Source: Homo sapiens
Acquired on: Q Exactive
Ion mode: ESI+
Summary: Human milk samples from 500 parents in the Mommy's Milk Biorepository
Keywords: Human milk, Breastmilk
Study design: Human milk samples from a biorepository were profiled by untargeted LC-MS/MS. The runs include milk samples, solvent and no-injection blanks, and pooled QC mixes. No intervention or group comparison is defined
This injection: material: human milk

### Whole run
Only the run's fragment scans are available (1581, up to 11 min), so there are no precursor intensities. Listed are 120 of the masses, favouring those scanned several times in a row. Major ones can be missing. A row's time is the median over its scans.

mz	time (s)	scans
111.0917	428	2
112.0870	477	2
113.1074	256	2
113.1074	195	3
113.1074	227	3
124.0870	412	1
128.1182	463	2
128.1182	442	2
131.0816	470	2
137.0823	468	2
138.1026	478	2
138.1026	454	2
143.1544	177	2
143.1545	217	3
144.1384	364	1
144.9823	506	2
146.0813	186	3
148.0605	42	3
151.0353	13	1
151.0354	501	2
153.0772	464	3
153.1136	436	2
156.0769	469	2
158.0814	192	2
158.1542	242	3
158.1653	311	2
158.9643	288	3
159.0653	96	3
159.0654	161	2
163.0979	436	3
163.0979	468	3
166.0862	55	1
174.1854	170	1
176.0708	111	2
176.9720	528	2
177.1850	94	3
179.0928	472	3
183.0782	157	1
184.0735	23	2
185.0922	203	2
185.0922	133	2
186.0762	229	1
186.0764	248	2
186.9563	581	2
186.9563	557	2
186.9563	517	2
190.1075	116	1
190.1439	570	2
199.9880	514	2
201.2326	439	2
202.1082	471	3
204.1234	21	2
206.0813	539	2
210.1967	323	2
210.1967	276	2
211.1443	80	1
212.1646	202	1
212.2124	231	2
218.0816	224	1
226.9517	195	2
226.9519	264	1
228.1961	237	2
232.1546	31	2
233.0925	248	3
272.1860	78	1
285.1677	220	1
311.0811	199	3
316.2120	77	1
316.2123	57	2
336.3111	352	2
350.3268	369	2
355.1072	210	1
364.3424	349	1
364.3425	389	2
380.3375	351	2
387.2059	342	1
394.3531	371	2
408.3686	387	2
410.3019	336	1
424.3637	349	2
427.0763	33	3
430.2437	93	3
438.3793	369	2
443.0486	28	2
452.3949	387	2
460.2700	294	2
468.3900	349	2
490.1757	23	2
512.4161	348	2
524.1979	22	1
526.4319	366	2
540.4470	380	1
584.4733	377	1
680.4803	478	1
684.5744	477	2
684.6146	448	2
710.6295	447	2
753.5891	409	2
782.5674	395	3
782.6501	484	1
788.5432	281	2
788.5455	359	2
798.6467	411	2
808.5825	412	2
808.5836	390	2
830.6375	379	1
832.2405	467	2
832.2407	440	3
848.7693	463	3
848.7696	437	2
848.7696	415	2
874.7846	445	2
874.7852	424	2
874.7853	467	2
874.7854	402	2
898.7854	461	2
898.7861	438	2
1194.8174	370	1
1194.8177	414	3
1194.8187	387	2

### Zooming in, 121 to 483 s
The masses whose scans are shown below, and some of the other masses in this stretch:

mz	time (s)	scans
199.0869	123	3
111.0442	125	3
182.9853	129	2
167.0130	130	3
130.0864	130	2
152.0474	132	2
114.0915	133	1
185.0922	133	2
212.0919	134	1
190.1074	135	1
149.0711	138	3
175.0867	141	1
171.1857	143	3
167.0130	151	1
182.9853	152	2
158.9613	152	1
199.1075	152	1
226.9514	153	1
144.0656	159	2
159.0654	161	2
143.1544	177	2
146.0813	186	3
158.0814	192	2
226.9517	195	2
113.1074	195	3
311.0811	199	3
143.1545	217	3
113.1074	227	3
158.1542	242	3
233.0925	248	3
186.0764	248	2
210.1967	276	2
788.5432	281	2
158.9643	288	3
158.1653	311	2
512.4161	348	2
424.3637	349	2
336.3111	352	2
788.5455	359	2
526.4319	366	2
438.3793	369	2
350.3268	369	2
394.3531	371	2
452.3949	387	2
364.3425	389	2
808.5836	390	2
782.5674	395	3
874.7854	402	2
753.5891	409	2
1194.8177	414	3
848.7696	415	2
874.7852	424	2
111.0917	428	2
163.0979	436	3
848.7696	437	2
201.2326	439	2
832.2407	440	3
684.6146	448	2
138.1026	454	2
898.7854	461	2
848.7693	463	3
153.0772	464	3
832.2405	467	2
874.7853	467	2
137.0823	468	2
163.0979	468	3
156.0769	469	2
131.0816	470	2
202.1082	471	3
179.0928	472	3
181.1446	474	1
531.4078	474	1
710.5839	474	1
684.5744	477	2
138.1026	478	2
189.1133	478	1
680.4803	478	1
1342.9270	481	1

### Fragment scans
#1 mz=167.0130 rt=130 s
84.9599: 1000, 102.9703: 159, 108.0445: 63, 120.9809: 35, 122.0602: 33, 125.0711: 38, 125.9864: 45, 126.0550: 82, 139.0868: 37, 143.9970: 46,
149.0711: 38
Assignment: Reads as calcium adduct ion (CaC5H7N2O2+).

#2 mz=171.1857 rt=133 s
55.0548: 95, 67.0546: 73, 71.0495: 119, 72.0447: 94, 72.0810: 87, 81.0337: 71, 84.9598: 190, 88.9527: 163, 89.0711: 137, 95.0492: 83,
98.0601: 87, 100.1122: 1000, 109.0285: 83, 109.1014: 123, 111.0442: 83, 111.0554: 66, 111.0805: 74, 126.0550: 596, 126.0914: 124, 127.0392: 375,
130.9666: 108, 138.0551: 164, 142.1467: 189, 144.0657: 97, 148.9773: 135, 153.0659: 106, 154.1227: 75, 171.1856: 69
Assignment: C10H23N2+; most likely C10H22N2 as [M+H]+. No structure assigned. Some main peaks are unassigned, so the spectrum may be mixed.

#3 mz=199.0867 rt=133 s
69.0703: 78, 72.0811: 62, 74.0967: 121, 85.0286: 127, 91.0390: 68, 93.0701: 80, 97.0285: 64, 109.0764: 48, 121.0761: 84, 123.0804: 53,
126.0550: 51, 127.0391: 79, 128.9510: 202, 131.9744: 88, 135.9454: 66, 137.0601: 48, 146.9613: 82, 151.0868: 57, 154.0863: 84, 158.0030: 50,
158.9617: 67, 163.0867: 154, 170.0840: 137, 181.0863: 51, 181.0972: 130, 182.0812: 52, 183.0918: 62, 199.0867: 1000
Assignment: Low-mass fragments fit 123.0804 C8H11O+, 121.0761 C7H9N2+, 93.0701 C7H9+, 72.0811 C4H10N+, 69.0703 C5H9+.

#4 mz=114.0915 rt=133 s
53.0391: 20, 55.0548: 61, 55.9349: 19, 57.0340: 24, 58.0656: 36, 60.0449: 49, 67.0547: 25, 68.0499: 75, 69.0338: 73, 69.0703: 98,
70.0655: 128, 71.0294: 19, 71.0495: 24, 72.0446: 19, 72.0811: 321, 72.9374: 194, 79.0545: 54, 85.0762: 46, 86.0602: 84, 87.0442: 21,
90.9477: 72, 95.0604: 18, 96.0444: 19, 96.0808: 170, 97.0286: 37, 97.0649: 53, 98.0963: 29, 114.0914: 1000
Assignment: C6H12NO+; most likely C6H11NO as [M+H]+. No structure assigned.
Chance of each structure for C6H11NO [M+H]+:
13% Caprolactam, OC1=NCCCCC1
5% 3-iminohexan-2-one, CCCC(=N)C(C)=O
82% not listed
Annotated peaks:
114.0914 = C6H12NO+ precursor
97.0649 = C6H9O+ loss of NH3
96.0808 = C6H10N+ loss of H2O
86.0602 = C4H8NO+ loss of C2H4
79.0545 = C6H7+ loss of H2O + NH3
72.0811 = C4H10N+ loss of C2H2O
72.0446 = C3H6NO+ loss of C3H6
71.0495 = C4H7O+ loss of C2H5N
70.0655 = C4H8N+ loss of C2H4O
69.0703 = C5H9+ loss of CH3NO
69.0338 = C4H5O+ loss of C2H7N
68.0499 = C4H6N+ loss of C2H6O
67.0547 = C5H7+ loss of CH5NO
60.0449 = C2H6NO+ loss of C4H6
58.0656 = C3H8N+ loss of C3H4O
57.0340 = C3H5O+ loss of C3H7N
55.0548 = C4H7+ loss of C2H5NO
53.0391 = C4H5+ loss of C2H7NO

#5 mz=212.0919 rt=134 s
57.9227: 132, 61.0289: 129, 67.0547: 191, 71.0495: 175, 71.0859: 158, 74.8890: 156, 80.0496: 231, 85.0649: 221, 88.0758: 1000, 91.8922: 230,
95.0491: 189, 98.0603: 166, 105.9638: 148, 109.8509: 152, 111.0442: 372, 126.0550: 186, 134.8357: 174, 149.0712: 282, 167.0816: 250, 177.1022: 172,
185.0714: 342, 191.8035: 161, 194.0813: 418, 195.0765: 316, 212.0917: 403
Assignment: Candidate ion formulas, none certain: C10H14NO4+, score 0.88. If right, neutral C10H13NO4, [M+H]+. Assuming C10H14NO4+: fragments: 194.0813 C10H12NO3+, 126.0550 C6H8NO2+, 111.0442 C6H7O2+, 98.0603 C5H8NO+, 95.0491 C6H7O+, 88.0758 C4H10NO+, 85.0649 C5H9O+, 80.0496 C5H6N+, 71.0859 C5H11+, 71.0495 C4H7O+, 67.0547 C5H7+, 61.0289 C2H5O2+. Mass differences fit H2O to 194.0813, C5H8O4 to 80.0496.

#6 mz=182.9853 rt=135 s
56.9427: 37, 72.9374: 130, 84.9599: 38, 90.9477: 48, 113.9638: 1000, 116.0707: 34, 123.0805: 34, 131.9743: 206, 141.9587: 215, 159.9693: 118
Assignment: Reads as inorganic or metal-containing ion.

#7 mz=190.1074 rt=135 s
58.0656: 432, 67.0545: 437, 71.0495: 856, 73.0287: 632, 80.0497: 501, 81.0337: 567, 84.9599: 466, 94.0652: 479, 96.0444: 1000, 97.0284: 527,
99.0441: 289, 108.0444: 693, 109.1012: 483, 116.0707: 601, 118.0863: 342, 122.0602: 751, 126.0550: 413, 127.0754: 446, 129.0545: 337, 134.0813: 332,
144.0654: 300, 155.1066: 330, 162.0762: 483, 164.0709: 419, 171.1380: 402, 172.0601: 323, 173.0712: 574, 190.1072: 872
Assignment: Candidate ion formulas, none certain: C8H16NO4+, score 0.67. Assuming C8H16NO4+: assigned ions: 162.0762 C6H12NO4+, 144.0654 C6H10NO3+, 134.0813 C5H12NO3+, 129.0545 C6H9O3+, 127.0754 C7H11O2+, 126.0550 C6H8NO2+, 122.0602 C7H8NO+, 118.0863 C5H12NO2+, 116.0707 C5H10NO2+, 108.0444 C6H6NO+, 99.0441 C5H7O2+, 97.0284 C5H5O2+, 96.0444 C5H6NO+, 94.0652 C6H8N+, 81.0337 C5H5O+, 80.0497 C5H6N+, 73.0287 C3H5O2+, 71.0495 C4H7O+, 67.0545 C5H7+, 58.0656 C3H8N+. Mass differences fit C2H4 to 162.0762, C2H6O to 144.0654, C3H9NO2 to 99.0441, C5H8O4 to 58.0656.

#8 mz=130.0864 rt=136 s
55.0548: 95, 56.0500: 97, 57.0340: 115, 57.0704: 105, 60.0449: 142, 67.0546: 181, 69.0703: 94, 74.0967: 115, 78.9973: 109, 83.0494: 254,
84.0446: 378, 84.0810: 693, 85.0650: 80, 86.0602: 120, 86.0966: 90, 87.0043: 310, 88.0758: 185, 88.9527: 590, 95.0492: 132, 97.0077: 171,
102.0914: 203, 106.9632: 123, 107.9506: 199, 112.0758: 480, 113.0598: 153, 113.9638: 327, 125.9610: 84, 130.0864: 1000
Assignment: C6H12NO2+; most likely C6H11NO2 as [M+H]+. No structure assigned.
Annotated peaks:
130.0864 = C6H12NO2+ precursor
113.0598 = C6H9O2+ loss of NH3
112.0758 = C6H10NO+ loss of H2O
102.0914 = C5H12NO+ loss of CO
95.0492 = C6H7O+ loss of H2O + NH3
88.0758 = C4H10NO+ loss of C2H2O
86.0966 = C5H12N+ loss of CO2
86.0602 = C4H8NO+ loss of C2H4O
85.0650 = C5H9O+ loss of CH3NO
84.0810 = C5H10N+ loss of CH2O2
84.0446 = C4H6NO+ loss of C2H6O
83.0494 = C5H7O+ loss of CH5NO
74.0967 = C4H12N+ loss of C2O2
69.0703 = C5H9+ loss of CH3NO2
67.0546 = C5H7+ loss of CH5NO2
60.0449 = C2H6NO+ loss of C4H6O
57.0704 = C4H9+ loss of C2H3NO2
57.0340 = C3H5O+ loss of C3H7NO
56.0500 = C3H6N+ loss of C3H6O2
55.0548 = C4H7+ loss of C2H5NO2

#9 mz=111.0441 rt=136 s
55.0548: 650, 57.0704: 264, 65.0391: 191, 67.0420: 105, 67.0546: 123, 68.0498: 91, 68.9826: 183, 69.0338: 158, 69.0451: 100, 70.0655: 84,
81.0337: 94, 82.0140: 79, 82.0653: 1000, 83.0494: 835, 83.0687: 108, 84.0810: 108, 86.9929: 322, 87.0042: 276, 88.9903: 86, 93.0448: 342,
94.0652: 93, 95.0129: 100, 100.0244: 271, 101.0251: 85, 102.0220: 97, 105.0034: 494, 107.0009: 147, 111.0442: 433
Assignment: Mass differences fit CO to 83.0494, C2H2O to 69.0338, CO2 to 67.0546, CH2O2 to 65.0391. Low-mass fragments fit 95.0129 C5H3O2+, 83.0494 C5H7O+, 81.0337 C5H5O+, 69.0451 C3H5N2+, 69.0338 C4H5O+, 67.0546 C5H7+, 65.0391 C5H5+.

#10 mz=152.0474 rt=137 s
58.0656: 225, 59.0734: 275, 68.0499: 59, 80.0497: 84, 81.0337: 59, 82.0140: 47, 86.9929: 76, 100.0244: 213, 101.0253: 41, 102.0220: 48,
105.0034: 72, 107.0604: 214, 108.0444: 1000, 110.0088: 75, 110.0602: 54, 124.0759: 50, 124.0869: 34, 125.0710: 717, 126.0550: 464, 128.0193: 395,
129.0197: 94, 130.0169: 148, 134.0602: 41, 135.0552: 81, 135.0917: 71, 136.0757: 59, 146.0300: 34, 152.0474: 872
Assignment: Low-mass fragments fit 108.0444 C6H6NO+, 81.0337 C5H5O+, 80.0497 C5H6N+, 68.0499 C4H6N+, 58.0656 C3H8N+.

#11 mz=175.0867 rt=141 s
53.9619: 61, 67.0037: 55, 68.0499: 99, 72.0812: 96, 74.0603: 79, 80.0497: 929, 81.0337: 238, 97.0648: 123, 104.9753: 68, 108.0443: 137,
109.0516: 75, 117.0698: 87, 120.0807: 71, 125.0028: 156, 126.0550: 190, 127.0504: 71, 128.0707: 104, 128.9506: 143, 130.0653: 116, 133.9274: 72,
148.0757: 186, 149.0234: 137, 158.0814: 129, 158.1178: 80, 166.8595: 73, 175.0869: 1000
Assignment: Tentative composition C10H11N2O+.
Annotated peaks:
175.0869 = C10H11N2O+ precursor
148.0757 = C9H10NO+ loss of HCN
130.0653 = C9H8N+ loss of CH3NO
120.0807 = C8H10N+ loss of C2HNO
117.0698 = C9H9+ loss of CH2N2O
108.0443 = C6H6NO+ loss of C4H5N
97.0648 = C6H9O+ loss of C4H2N2
81.0337 = C5H5O+ loss of C5H6N2
80.0497 = C5H6N+ loss of C5H5NO
68.0499 = C4H6N+

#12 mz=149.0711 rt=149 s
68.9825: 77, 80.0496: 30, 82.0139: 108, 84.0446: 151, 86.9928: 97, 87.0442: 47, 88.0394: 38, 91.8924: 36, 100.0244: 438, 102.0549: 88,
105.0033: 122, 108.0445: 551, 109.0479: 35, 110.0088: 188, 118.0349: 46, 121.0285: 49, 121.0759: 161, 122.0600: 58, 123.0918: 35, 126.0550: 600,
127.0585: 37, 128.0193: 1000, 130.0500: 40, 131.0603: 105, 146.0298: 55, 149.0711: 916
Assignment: Tentative composition C8H9N2O+. A better scan would help confirm this. Some main peaks are unassigned, so the spectrum may be mixed.

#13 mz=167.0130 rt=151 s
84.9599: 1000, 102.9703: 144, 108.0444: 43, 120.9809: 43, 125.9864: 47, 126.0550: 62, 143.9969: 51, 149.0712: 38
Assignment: Reads as calcium adduct ion (CaC5H7N2O2+).

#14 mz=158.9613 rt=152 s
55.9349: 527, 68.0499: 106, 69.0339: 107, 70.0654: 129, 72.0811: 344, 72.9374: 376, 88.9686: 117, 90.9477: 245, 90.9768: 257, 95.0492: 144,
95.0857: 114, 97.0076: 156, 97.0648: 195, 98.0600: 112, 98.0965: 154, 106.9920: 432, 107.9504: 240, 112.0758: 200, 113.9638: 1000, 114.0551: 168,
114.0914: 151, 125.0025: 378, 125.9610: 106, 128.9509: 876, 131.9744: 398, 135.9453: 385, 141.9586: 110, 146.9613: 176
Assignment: Reads as salt cluster ion.

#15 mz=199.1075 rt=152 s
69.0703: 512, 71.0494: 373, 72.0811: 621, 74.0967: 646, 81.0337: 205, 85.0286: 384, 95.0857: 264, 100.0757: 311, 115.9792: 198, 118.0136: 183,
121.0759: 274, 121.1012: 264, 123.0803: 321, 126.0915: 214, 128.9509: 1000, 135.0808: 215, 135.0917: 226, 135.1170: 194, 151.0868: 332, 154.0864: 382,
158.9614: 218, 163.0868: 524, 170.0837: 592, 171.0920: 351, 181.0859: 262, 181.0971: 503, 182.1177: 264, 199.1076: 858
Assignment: Tentative composition C9H15N2O3+. A better scan would help confirm this.
Chance of each structure for C9H14N2O3 [M+H]+:
27% Metharbital, CCC1(CC)C(=O)NC(=O)N(C)C1=O
3% CCC(O)(CO)c1nccnc1OC (in silico)
70% not listed
Annotated peaks:
199.1076 = C9H15N2O3+ precursor
181.0971 = C9H13N2O2+ loss of H2O
163.0868 = C9H11N2O+ loss of 2 H2O
154.0864 = C8H12NO2+ loss of CH3NO
151.0868 = C8H11N2O+ loss of CH4O2
135.0917 = C8H11N2+ loss of CH2O2 + H2O
126.0915 = C7H12NO+ loss of C2H3NO2
123.0803 = C8H11O+ loss of CH4N2O2
121.0759 = C7H9N2+ loss of C2H6O3
100.0757 = C5H10NO+ loss of C4H5NO2
95.0857 = C7H11+
85.0286 = C4H5O2+
81.0337 = C5H5O+
74.0967 = C4H12N+
72.0811 = C4H10N+
71.0494 = C4H7O+
69.0703 = C5H9+

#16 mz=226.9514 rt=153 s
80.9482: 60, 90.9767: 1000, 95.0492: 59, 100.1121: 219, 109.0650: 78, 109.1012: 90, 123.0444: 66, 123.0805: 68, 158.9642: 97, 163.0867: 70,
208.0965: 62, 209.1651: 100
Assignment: Reads as salt cluster ion.

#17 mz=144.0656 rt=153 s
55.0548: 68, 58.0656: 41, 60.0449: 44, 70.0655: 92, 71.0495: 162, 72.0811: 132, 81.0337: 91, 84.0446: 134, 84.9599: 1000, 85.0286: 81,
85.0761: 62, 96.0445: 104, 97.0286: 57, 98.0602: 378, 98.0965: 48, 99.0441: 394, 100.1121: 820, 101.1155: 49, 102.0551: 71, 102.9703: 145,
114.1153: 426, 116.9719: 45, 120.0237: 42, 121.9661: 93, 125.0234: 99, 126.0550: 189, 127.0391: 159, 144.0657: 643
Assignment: Ion formula C6H10NO3+; adduct and structure open.

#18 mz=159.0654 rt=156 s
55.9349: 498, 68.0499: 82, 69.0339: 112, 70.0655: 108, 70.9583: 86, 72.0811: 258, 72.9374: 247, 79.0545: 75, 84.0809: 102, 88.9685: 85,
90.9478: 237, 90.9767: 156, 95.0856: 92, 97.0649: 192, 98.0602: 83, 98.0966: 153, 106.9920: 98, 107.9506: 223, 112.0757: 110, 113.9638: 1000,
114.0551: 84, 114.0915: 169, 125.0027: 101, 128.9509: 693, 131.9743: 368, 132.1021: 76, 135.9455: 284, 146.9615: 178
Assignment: Low-mass fragments fit 114.0551 C5H8NO2+, 98.0602 C5H8NO+, 97.0649 C6H9O+, 79.0545 C6H7+, 69.0339 C4H5O+, 68.0499 C4H6N+.

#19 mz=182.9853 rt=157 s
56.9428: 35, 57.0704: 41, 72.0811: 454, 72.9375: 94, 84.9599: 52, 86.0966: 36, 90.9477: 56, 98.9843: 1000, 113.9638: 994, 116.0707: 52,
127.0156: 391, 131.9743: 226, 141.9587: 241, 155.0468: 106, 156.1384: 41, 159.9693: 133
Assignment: Reads as inorganic or metal-containing ion.

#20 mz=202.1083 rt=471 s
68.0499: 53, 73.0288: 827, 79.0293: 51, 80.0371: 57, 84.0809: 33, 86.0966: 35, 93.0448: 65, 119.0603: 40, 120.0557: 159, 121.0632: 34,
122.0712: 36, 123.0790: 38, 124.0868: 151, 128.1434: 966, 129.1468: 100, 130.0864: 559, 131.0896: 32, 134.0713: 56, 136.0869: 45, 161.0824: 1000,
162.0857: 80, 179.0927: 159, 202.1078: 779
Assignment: Tentative composition C9H16NO4+. A better scan would help confirm this.

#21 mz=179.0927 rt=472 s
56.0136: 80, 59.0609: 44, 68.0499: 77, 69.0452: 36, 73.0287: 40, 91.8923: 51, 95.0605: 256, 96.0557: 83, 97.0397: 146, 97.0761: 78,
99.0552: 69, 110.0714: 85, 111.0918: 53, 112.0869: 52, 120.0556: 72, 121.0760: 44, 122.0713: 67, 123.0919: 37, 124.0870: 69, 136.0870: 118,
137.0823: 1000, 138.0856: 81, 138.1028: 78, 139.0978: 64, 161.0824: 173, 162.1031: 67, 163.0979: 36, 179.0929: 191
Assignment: C8H11N4O+; most likely C8H10N4O as [M+H]+. No structure assigned.
Annotated peaks:
179.0929 = C8H11N4O+ precursor
161.0824 = C8H9N4+ loss of H2O
137.0823 = C6H9N4+ loss of C2H2O
136.0870 = C7H10N3+ loss of HNCO
124.0870 = C6H10N3+ loss of C2HNO
122.0713 = C6H8N3+ loss of C2H3NO
121.0760 = C7H9N2+ loss of CH2N2O
120.0556 = C6H6N3+ loss of C2H5NO
112.0869 = C5H10N3+ loss of C3HNO
111.0918 = C6H11N2+ loss of C2N2O
110.0714 = C5H8N3+ loss of C3H3NO
99.0552 = C4H7N2O+ loss of C4H4N2
97.0761 = C5H9N2+ loss of C3H2N2O
97.0397 = C4H5N2O+ loss of C4H6N2
96.0557 = C4H6N3+ loss of C4H5NO
95.0605 = C5H7N2+ loss of C3H4N2O
68.0499 = C4H6N+
59.0609 = C2H7N2+
56.0136 = C2H2NO+

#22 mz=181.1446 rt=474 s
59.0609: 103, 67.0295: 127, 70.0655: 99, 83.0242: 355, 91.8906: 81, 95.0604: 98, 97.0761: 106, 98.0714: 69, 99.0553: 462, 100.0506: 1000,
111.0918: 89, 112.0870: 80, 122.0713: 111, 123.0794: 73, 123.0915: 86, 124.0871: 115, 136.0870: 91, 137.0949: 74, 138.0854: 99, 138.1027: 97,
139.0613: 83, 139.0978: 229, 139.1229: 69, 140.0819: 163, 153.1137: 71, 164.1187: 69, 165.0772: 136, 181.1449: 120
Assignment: Tentative composition C9H17N4+. This spectrum alone may not be enough to confirm it. Some main peaks are unassigned, so the spectrum may be mixed.

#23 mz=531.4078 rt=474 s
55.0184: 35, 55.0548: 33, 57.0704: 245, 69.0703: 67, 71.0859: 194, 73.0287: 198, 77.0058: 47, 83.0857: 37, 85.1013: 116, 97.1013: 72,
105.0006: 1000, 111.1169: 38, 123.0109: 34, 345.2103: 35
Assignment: Likely CCCCCCCCCCCCOC(=O)CCSCCC(=O)OCCCCCCC(O)CCCCC or a close isomer (C30H58O5S, [M+H]+). Likely class: Carboxylic acids and derivatives.
Annotated peaks:
105.0006 = C3H5O2S+
97.1013 = C7H13+
85.1013 = C6H13+
77.0058 = C2H5OS+
73.0287 = C3H5O2+
71.0859 = C5H11+
69.0703 = C5H9+
57.0704 = C4H9+

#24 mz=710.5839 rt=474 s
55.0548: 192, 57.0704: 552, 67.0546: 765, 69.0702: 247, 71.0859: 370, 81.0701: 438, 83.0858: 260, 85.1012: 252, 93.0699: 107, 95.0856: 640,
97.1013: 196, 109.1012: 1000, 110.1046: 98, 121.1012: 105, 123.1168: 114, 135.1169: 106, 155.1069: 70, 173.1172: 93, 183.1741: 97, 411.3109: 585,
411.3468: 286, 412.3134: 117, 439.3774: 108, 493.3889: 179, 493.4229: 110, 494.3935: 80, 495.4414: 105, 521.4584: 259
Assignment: Low-mass fragments fit 173.1172 C9H17O3+, 155.1069 C9H15O2+, 135.1169 C10H15+, 123.1168 C9H15+, 121.1012 C9H13+, 109.1012 C8H13+, 97.1013 C7H13+, 95.0856 C7H11+, 93.0699 C7H9+, 85.1012 C6H13+, 83.0858 C6H11+, 81.0701 C6H9+, 71.0859 C5H11+, 69.0702 C5H9+, 67.0546 C5H7+, 57.0704 C4H9+.

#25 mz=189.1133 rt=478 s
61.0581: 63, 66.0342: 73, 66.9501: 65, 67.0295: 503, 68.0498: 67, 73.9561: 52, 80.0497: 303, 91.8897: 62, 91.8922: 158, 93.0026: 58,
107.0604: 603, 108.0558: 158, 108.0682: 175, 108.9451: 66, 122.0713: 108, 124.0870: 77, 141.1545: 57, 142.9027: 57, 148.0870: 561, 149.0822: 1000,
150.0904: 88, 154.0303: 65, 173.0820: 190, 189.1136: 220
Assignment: Ion formula C10H13N4+; adduct and structure open. A better scan would help confirm this.
Annotated peaks:
189.1136 = C10H13N4+ precursor
173.0820 = C9H9N4+ loss of CH4
149.0822 = C7H9N4+ loss of C3H4
148.0870 = C8H10N3+ loss of C2H3N
124.0870 = C6H10N3+ loss of C4H3N
122.0713 = C6H8N3+ loss of C4H5N
108.0682 = C6H8N2+•
108.0558 = C5H6N3+ loss of C5H7N
107.0604 = C6H7N2+ loss of C4H6N2
80.0497 = C5H6N+
68.0498 = C4H6N+
67.0295 = C3H3N2+
66.0342 = C4H4N+

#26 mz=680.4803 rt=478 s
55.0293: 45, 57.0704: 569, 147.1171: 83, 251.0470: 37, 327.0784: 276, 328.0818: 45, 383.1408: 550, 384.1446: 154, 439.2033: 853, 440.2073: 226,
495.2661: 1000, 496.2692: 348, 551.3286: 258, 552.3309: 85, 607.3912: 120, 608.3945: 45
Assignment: Tentatively Tris(2,4-di-tert-butylphenyl)phosphate, CC(C)(C)c1ccc(OP(=O)(Oc2ccc(C(C)(C)C)cc2C(C)(C)C)Oc2ccc(C(C)(C)C)cc2C(C)(C)C)c(C(C)(C)C)c1 (C42H63O4P, [M+NH4]+). Likely class: Organic phosphoric acids and derivatives.
Chance of each structure for C42H63O4P [M+NH4]+:
54% Tris(2,4-di-tert-butylphenyl)phosphate, CC(C)(C)c1ccc(OP(=O)(Oc2ccc(C(C)(C)C)cc2C(C)(C)C)Oc2ccc(C(C)(C)C)cc2C(C)(C)C)c(C(C)(C)C)c1
46% not listed
Annotated peaks:
607.3912 = C38H56O4P+ loss of C4H11N
551.3286 = C34H48O4P+
495.2661 = C30H40O4P+
439.2033 = C26H32O4P+
383.1408 = C22H24O4P+
327.0784 = C18H16O4P+
147.1171 = C11H15+
57.0704 = C4H9+

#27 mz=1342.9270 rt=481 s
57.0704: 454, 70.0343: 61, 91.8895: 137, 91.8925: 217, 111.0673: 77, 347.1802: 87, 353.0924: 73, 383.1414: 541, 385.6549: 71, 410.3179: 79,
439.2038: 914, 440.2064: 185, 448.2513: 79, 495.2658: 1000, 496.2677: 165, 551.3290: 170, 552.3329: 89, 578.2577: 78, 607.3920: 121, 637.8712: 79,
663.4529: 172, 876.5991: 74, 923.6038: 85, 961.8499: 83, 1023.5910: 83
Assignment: Comes out with scan 26, and the two masses fit one molecule, C42H63O4P, as [M+NH4]+ there and [2M+NH4]+ here. Likely Tris(2,4-di-tert-butylphenyl)phosphate, CC(C)(C)c1ccc(OP(=O)(Oc2ccc(C(C)(C)C)cc2C(C)(C)C)Oc2ccc(C(C)(C)C)cc2C(C)(C)C)c(C(C)(C)C)c1 (C42H63O4P, [2M+NH4]+). Likely class: Organic phosphoric acids and derivatives. This ion alone may not settle the call.
Annotated peaks:
495.2658 = C30H40O4P+
439.2038 = C26H32O4P+
383.1414 = C22H24O4P+
353.0924 = C13H23O7P2+
347.1802 = C27H23+
57.0704 = C4H9+ (*C(C)(C)C)

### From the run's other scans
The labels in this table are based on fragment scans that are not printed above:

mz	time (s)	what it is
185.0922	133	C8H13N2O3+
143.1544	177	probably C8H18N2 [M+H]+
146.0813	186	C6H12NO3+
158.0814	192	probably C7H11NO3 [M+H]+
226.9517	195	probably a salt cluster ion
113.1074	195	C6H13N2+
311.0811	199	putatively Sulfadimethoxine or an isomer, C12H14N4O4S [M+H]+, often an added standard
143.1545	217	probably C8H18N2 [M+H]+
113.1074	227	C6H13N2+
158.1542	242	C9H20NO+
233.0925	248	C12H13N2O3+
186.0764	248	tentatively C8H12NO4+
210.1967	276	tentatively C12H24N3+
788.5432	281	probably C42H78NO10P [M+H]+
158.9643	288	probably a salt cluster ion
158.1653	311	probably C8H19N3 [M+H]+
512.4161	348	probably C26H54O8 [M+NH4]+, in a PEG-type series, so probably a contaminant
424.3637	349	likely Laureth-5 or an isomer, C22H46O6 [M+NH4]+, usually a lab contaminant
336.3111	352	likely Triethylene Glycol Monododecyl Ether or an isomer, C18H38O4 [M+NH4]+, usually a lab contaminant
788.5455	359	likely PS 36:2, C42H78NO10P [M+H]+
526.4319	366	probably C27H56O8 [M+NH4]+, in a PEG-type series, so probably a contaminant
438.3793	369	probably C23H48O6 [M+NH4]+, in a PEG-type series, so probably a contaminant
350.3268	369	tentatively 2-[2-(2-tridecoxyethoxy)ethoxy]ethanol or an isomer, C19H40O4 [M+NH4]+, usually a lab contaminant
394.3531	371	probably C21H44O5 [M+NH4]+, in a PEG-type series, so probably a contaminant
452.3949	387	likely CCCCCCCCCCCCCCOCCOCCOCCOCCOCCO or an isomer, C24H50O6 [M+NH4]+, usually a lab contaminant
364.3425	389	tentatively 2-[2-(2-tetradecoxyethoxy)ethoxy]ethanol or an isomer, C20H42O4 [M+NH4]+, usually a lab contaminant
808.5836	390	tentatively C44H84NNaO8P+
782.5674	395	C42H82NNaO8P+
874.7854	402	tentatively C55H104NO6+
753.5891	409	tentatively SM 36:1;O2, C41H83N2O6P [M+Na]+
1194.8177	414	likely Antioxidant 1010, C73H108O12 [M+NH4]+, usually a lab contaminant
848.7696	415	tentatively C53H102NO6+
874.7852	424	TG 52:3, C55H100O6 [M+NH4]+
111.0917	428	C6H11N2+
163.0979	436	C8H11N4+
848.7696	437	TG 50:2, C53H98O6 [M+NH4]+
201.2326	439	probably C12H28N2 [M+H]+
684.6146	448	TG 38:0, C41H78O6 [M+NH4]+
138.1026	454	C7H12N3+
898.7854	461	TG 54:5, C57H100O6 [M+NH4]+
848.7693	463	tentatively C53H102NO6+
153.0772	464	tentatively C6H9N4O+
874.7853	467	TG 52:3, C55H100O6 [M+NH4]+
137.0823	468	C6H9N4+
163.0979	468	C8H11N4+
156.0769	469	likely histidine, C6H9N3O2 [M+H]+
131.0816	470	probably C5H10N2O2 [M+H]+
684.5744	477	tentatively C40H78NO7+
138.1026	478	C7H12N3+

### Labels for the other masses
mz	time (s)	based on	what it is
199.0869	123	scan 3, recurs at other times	not assigned (perhaps background, or a peak's tail)
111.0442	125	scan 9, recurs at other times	not assigned (perhaps background, or a peak's tail)
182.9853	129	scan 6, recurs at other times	probably an inorganic or metal-containing ion (perhaps background, or a peak's tail)
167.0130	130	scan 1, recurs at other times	probably a calcium adduct ion (perhaps background, or a peak's tail)
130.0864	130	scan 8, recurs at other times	probably C6H11NO2 [M+H]+ (perhaps background, or a peak's tail)
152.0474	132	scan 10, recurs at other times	not assigned (perhaps background, or a peak's tail)
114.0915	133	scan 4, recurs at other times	probably C6H11NO [M+H]+ (perhaps background, or a peak's tail)
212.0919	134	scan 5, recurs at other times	not assigned (perhaps background, or a peak's tail)
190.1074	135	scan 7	not assigned
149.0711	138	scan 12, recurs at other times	tentatively C8H9N2O+ (the spectrum may be mixed) (perhaps background, or a peak's tail)
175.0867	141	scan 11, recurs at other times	tentatively C10H11N2O+ (perhaps background, or a peak's tail)
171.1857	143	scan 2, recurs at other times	probably C10H22N2 [M+H]+ (the spectrum may be mixed) (perhaps background, or a peak's tail)
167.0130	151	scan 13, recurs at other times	probably a calcium adduct ion (perhaps background, or a peak's tail)
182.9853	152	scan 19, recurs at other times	probably an inorganic or metal-containing ion (perhaps background, or a peak's tail)
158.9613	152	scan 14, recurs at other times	probably a salt cluster ion (perhaps background, or a peak's tail)
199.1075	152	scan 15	tentatively C9H15N2O3+
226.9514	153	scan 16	probably a salt cluster ion
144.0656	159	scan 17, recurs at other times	probably C6H10NO3+ (perhaps background, or a peak's tail)
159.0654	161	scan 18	not assigned
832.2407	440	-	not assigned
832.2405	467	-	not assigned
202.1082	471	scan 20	tentatively C9H16NO4+
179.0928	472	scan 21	probably C8H10N4O [M+H]+
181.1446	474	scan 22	tentatively C9H17N4+ (the spectrum may be mixed)
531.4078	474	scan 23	likely CCCCCCCCCCCCOC(=O)CCSCCC(=O)OCCCCCCC(O)CCCCC or an isomer, C30H58O5S [M+H]+, usually a lab contaminant
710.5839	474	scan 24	not assigned
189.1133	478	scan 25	probably C10H13N4+
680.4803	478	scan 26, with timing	probably [M+NH4]+ of the molecule that gives 1342.9270 (likely Tris(2,4-di-tert-butylphenyl)phosphate), usually a lab contaminant
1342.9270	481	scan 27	likely Tris(2,4-di-tert-butylphenyl)phosphate, C42H63O4P [2M+NH4]+, usually a lab contaminant

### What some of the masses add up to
- At 481 s, 2 masses probably come from one molecule, likely Tris(2,4-di-tert-butylphenyl)phosphate (C42H63O4P), usually a lab contaminant: 1342.9270 [2M+NH4]+ and 680.4803 [M+NH4]+.